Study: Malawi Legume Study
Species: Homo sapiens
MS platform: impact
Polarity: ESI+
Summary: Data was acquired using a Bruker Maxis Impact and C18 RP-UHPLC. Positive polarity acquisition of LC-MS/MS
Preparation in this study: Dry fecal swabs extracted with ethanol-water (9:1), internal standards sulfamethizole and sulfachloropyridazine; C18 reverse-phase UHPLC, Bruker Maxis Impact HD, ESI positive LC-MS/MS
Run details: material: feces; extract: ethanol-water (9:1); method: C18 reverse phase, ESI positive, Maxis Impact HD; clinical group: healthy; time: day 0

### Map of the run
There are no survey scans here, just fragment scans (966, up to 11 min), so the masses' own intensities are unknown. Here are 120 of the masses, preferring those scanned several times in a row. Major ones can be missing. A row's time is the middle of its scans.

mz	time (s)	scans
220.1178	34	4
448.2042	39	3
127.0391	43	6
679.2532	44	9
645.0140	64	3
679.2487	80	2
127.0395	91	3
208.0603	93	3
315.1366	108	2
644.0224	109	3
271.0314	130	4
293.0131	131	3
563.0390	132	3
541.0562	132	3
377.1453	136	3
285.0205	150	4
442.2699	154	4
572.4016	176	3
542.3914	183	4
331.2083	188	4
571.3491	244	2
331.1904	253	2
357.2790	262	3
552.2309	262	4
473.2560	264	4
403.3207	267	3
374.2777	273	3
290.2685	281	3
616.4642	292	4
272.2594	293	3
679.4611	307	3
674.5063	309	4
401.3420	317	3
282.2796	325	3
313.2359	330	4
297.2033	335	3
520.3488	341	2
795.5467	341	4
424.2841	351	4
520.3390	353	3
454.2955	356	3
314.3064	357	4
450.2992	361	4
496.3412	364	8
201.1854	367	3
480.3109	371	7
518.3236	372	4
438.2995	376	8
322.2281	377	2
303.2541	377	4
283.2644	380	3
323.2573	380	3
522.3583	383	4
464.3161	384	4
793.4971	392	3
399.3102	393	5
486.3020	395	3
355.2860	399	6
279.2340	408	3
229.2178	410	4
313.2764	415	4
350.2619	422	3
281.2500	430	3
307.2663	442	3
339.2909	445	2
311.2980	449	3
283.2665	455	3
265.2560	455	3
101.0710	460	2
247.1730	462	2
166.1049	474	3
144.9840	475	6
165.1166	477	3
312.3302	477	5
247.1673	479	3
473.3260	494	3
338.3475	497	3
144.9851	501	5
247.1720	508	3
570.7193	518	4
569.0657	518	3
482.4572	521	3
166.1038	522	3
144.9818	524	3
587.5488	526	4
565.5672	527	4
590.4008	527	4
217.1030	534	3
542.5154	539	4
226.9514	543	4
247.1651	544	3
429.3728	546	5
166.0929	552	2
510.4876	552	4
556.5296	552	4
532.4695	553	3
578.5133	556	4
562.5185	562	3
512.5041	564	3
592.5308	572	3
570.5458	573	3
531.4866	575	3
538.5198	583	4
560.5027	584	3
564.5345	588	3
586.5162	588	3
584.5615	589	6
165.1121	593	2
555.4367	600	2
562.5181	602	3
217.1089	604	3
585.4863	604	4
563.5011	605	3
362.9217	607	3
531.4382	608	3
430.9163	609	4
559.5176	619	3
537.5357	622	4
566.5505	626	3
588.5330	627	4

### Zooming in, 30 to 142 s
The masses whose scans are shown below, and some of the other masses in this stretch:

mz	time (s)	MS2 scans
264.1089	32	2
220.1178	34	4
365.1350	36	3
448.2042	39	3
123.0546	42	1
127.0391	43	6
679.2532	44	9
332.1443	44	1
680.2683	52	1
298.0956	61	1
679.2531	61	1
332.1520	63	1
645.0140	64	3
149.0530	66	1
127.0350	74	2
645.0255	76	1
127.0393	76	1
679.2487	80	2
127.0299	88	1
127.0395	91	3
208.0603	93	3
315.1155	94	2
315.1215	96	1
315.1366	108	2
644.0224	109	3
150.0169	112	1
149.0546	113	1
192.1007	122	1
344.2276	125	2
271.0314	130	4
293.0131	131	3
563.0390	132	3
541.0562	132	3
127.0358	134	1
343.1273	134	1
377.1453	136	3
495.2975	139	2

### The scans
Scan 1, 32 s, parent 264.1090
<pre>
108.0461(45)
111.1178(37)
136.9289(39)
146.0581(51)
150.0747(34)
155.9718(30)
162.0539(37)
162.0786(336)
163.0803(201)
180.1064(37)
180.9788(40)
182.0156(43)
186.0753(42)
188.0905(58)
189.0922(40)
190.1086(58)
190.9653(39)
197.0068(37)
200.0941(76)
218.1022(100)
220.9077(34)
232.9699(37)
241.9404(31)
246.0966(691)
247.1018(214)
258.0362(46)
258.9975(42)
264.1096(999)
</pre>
Losses from the precursor: CH2O2 + H2O to 200.0941.

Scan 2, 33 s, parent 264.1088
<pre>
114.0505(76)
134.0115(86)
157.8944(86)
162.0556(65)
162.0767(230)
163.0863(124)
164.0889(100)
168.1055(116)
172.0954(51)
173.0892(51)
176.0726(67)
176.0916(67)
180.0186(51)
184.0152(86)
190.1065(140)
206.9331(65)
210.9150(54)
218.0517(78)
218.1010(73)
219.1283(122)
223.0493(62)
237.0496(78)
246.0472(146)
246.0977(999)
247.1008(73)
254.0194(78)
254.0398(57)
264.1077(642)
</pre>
Losses from the precursor: H2O to 246.0977.

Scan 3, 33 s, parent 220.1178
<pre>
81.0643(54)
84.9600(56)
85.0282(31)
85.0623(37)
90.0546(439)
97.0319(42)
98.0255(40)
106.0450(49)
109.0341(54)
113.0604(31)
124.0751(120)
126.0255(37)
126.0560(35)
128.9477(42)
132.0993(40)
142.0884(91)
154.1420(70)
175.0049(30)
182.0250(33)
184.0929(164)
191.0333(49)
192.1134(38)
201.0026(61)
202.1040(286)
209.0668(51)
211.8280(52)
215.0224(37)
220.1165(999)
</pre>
Small ions: 90.0546 C3H8NO2+.

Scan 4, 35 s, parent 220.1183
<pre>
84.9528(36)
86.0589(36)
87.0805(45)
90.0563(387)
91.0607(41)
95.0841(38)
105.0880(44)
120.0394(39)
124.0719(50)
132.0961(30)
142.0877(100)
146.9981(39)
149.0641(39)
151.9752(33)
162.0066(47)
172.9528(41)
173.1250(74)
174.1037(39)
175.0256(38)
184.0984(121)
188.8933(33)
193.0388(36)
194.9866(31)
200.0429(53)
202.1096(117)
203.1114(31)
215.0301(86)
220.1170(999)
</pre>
Tentatively pantothenic acid, CC(C)(CO)C(O)C(=O)NCCC(=O)O (C9H17NO5, [M+H]+). Confidence 0.56.
Structure candidates for C9H17NO5 [M+H]+, most likely first: pantothenic acid, CC(C)(CO)C(O)C(=O)NCCC(=O)O: 56%; something else: 44%
Peak assignments: m/z 87.0805 C5H11O+; m/z 90.0563 C3H8NO2+; m/z 142.0877 C7H12NO2+ (C2H6O3 lost); m/z 184.0984 C9H14NO3+ (2 H2O lost); m/z 202.1096 C9H16NO4+ (H2O lost); m/z 220.1170 C9H18NO5+ precursor

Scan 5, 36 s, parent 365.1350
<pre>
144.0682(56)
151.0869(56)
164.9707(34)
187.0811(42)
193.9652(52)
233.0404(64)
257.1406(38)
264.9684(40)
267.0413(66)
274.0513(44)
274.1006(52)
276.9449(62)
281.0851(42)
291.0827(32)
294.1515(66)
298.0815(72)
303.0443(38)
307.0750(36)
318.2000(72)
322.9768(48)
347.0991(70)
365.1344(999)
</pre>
Best ion formula, uncertain: C20H22NaO5+. This ion alone may not settle the call.

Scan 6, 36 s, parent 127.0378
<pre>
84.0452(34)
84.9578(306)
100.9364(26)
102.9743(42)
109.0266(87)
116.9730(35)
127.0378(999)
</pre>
Likely inorganic or metal-containing ion. Confidence 0.80.

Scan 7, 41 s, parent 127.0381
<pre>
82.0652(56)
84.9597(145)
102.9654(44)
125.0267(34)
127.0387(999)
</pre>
Best ion formula, uncertain: C6H7O3+. A better scan would help confirm this.

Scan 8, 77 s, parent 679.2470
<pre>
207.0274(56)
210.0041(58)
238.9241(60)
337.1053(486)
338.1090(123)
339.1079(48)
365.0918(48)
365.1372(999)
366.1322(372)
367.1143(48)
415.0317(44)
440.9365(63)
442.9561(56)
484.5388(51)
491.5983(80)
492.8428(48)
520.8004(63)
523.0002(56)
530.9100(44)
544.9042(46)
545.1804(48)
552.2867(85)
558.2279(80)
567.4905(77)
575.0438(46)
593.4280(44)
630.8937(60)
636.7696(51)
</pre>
No confident match or formula.

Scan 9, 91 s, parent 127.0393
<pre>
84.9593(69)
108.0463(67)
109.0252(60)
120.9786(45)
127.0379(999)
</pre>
Best ion formula, uncertain: C6H7O3+.

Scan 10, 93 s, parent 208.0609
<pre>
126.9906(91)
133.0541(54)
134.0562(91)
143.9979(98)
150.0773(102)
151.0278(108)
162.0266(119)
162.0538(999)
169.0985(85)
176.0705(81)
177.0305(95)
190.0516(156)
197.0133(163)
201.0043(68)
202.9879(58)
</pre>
Composition C10H10NO4+; not identified further. A better scan would help confirm this.

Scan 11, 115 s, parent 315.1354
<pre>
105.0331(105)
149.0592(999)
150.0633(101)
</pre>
Formula candidates: C17H19N2O4+, score 0.33.

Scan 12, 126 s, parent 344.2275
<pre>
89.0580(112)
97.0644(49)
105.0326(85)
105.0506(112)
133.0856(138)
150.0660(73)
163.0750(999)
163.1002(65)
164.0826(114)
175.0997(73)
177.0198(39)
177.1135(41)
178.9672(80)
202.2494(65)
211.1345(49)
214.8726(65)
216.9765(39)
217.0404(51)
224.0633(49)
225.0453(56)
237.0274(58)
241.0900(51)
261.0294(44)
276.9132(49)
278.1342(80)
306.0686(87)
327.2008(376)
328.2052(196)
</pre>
[M+NH4]+ of C14H30O8, probably heptaethylene glycol, OCCOCCOCCOCCOCCOCCOCCO. A better scan would help confirm this. Confidence 0.88.
Structure candidates for C14H30O8 [M+NH4]+, most likely first: heptaethylene glycol, OCCOCCOCCOCCOCCOCCOCCO: 88%; something else: 12%
Peak assignments: m/z 97.0644 C6H9O+; m/z 105.0326 C7H5O+; m/z 133.0856 C6H13O3+; m/z 163.0750 C10H11O2+; m/z 177.1135 C8H17O4+; m/z 211.1345 C12H19O3+; m/z 327.2008 C14H31O8+ (NH3 lost)

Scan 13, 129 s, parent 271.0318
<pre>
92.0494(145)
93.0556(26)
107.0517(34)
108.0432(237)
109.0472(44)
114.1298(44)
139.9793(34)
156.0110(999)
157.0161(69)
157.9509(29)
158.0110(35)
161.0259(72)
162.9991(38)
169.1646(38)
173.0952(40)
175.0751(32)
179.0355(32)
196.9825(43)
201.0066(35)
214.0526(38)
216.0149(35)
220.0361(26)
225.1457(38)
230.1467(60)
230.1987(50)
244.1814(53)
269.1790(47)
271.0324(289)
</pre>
Tentatively sulfamethizole, Cc1nnc(NS(=O)(=O)c2ccc(N)cc2)s1 (C9H10N4O2S2, [M+H]+). Confidence 0.62. Class: Benzene and substituted derivatives. A better scan would help confirm this.
Structure candidates for C9H10N4O2S2 [M+H]+, most likely first: sulfamethizole, Cc1nnc(NS(=O)(=O)c2ccc(N)cc2)s1: 62%; something else: 38%
Peak assignments: m/z 92.0494 C6H6N+; m/z 156.0110 C6H6NO2S+; m/z 271.0324 C9H11N4O2S2+ precursor

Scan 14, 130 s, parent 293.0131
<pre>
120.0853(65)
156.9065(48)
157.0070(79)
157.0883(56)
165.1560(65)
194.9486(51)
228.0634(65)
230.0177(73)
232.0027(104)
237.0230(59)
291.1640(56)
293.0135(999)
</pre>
Appears at about the same time as scan 13, and the two masses fit one molecule, C9H10N4O2S2, as [M+H]+ there and [M+Na]+ here. Likely sulfamethizole, Cc1nnc(NS(=O)(=O)c2ccc(N)cc2)s1 or a close isomer (C9H10N4O2S2, [M+Na]+). A better scan would help confirm this. Confidence 0.71.
Structure candidates for C9H10N4O2S2 [M+Na]+, most likely first: sulfamethizole, Cc1nnc(NS(=O)(=O)c2ccc(N)cc2)s1: 21%; something else: 79%
Peak assignments: m/z 157.0070 C5H5N2O2S+; m/z 237.0230 C7H10N4NaS2+ (C2O2 lost); m/z 293.0135 C9H10N4NaO2S2+ precursor

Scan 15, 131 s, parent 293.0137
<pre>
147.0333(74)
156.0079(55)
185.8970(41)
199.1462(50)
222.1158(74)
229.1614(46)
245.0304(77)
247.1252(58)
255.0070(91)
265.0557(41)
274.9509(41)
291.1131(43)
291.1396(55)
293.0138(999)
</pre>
Elutes with scan 13, and the two masses fit one molecule, C9H10N4O2S2, as [M+H]+ there and [M+Na]+ here. The ion is then C9H10N4NaO2S2+.

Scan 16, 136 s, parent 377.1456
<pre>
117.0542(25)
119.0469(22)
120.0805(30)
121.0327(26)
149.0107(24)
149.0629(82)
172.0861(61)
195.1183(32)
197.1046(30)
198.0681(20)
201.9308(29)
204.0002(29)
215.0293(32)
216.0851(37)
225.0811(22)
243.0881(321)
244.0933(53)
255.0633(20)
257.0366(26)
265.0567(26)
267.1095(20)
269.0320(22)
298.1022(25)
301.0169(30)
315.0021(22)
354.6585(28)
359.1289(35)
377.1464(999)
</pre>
Tentatively Riboflavin, Cc1cc2nc3c(=O)[nH]c(=O)nc-3n(CC(O)C(O)C(O)CO)c2cc1C (C17H20N4O6, [M+H]+). Confidence 0.56. Class: Pteridines and derivatives.
Structure candidates for C17H20N4O6 [M+H]+, most likely first: Riboflavin, Cc1cc2nc3c(=O)[nH]c(=O)nc-3n(CC(O)C(O)C(O)CO)c2cc1C: 56%; Cc1ccc2c(nc3c(=O)[nH]c(=O)nc-3n2CC(O)C(O)C(O)CO)c1C: 11%; Cc1ccc2nc3c(=O)[nH]c(=O)nc-3n(CC(O)C(O)C(O)CO)c2c1C: 3%; something else: 30%
Peak assignments: m/z 117.0542 C5H9O3+; m/z 120.0805 C8H10N+; m/z 172.0861 C10H10N3+; m/z 195.1183 C15H15+; m/z 197.1046 C8H13N4O2+; m/z 215.0293 C7H7N2O6+; m/z 255.0633 C10H11N2O6+; m/z 265.0567 C10H9N4O5+; m/z 267.1095 C11H15N4O4+; m/z 298.1022 C12H16N3O6+ (C5H5N lost); m/z 377.1464 C17H21N4O6+ precursor

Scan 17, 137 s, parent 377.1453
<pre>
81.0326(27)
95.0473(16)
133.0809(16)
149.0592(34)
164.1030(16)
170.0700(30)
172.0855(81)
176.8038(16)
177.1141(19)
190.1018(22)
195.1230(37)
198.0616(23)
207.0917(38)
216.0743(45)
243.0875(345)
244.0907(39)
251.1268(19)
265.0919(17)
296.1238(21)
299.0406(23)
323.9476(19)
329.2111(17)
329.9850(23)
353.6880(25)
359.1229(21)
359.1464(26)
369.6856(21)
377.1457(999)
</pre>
Tentatively Riboflavin, Cc1cc2nc3c(=O)[nH]c(=O)nc-3n(CC(O)C(O)C(O)CO)c2cc1C (C17H20N4O6, [M+H]+). Confidence 0.56. Class: Pteridines and derivatives.
Structure candidates for C17H20N4O6 [M+H]+, most likely first: Riboflavin, Cc1cc2nc3c(=O)[nH]c(=O)nc-3n(CC(O)C(O)C(O)CO)c2cc1C: 56%; Cc1ccc2c(nc3c(=O)[nH]c(=O)nc-3n2CC(O)C(O)C(O)CO)c1C: 10%; Cc1cc2nc3c(=O)n(O)c(=O)nc-3n(CC(O)C(O)CCO)c2cc1C (in silico): 3%; something else: 31%
Peak assignments: m/z 149.0592 C9H9O2+; m/z 164.1030 C5H14N3O3+; m/z 207.0917 C14H11N2+; m/z 265.0919 C11H13N4O4+; m/z 296.1238 C13H18N3O5+ (C4H3NO lost); m/z 377.1457 C17H21N4O6+ precursor

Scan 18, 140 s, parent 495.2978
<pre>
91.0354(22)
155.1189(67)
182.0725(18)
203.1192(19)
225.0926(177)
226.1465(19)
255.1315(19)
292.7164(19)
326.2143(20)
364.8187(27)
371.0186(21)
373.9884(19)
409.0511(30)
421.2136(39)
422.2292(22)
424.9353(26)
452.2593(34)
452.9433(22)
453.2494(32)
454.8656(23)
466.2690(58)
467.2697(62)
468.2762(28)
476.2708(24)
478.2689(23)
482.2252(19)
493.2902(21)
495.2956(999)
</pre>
Ion C28H39N4O4+, likely [M+H]+ of C28H38N4O4; structure open. A better scan would help confirm this. Confidence 0.91.
Structure candidates for C28H38N4O4 [M+H]+, most likely first: O=C1CC(c2ccc(O)cc2)NCCCNCCCCN(C(=O)C=Cc2ccc(O)cc2)CCCN1: 8%; O=C1CC2NCCCNCCCCN(CCCN1)C(=O)CCc1ccc(O)c(c1)Oc1ccc2cc1 (in silico): 8%; something else: 84%
Peak assignments: m/z 155.1189 C8H15N2O+; m/z 182.0725 C11H8N3+; m/z 203.1192 C12H15N2O+; m/z 225.0926 C15H13O2+; m/z 326.2143 C21H28NO2+; m/z 421.2136 C25H29N2O4+ (C3H10N2 lost); m/z 453.2494 C25H33N4O4+ (C3H6 lost); m/z 466.2690 C27H36N3O4+ (CH3N lost); m/z 467.2697 C26H35N4O4+ (C2H4 lost); m/z 478.2689 C28H36N3O4+ (NH3 lost); m/z 495.2956 C28H39N4O4+ precursor

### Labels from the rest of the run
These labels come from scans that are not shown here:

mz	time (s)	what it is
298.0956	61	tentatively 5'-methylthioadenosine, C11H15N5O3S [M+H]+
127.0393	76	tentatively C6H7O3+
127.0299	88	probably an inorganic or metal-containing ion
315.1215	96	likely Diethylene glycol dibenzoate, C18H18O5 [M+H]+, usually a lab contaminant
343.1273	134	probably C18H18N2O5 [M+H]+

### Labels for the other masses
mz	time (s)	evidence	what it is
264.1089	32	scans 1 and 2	unknown
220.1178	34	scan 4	tentatively pantothenic acid, C9H17NO5 [M+H]+
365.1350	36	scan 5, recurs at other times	tentatively C20H22NaO5+ (perhaps background, or a peak's tail)
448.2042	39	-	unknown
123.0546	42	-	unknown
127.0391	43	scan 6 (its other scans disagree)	probably an inorganic or metal-containing ion
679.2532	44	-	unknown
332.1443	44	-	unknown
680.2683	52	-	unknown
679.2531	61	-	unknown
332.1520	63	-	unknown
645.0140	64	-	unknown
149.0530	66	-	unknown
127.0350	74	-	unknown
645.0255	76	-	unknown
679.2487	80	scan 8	unknown
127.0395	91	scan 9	tentatively C6H7O3+
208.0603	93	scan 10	probably C10H10NO4+
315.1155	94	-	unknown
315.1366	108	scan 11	unknown
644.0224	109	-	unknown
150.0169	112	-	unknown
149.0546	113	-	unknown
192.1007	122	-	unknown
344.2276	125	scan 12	likely heptaethylene glycol, C14H30O8 [M+NH4]+, usually a lab contaminant
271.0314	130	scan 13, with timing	probably [M+H]+ of the molecule that gives 293.0131 (likely sulfamethizole or an isomer), often an added standard
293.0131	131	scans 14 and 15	likely sulfamethizole or an isomer, C9H10N4O2S2 [M+Na]+, often an added standard
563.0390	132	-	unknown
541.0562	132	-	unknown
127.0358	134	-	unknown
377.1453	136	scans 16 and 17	tentatively Riboflavin, C17H20N4O6 [M+H]+
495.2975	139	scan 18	probably C28H38N4O4 [M+H]+

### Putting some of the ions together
- At 131 s, 2 masses probably come from one molecule, likely sulfamethizole or an isomer (C9H10N4O2S2), often an added standard: 293.0131 [M+Na]+ and 271.0314 [M+H]+.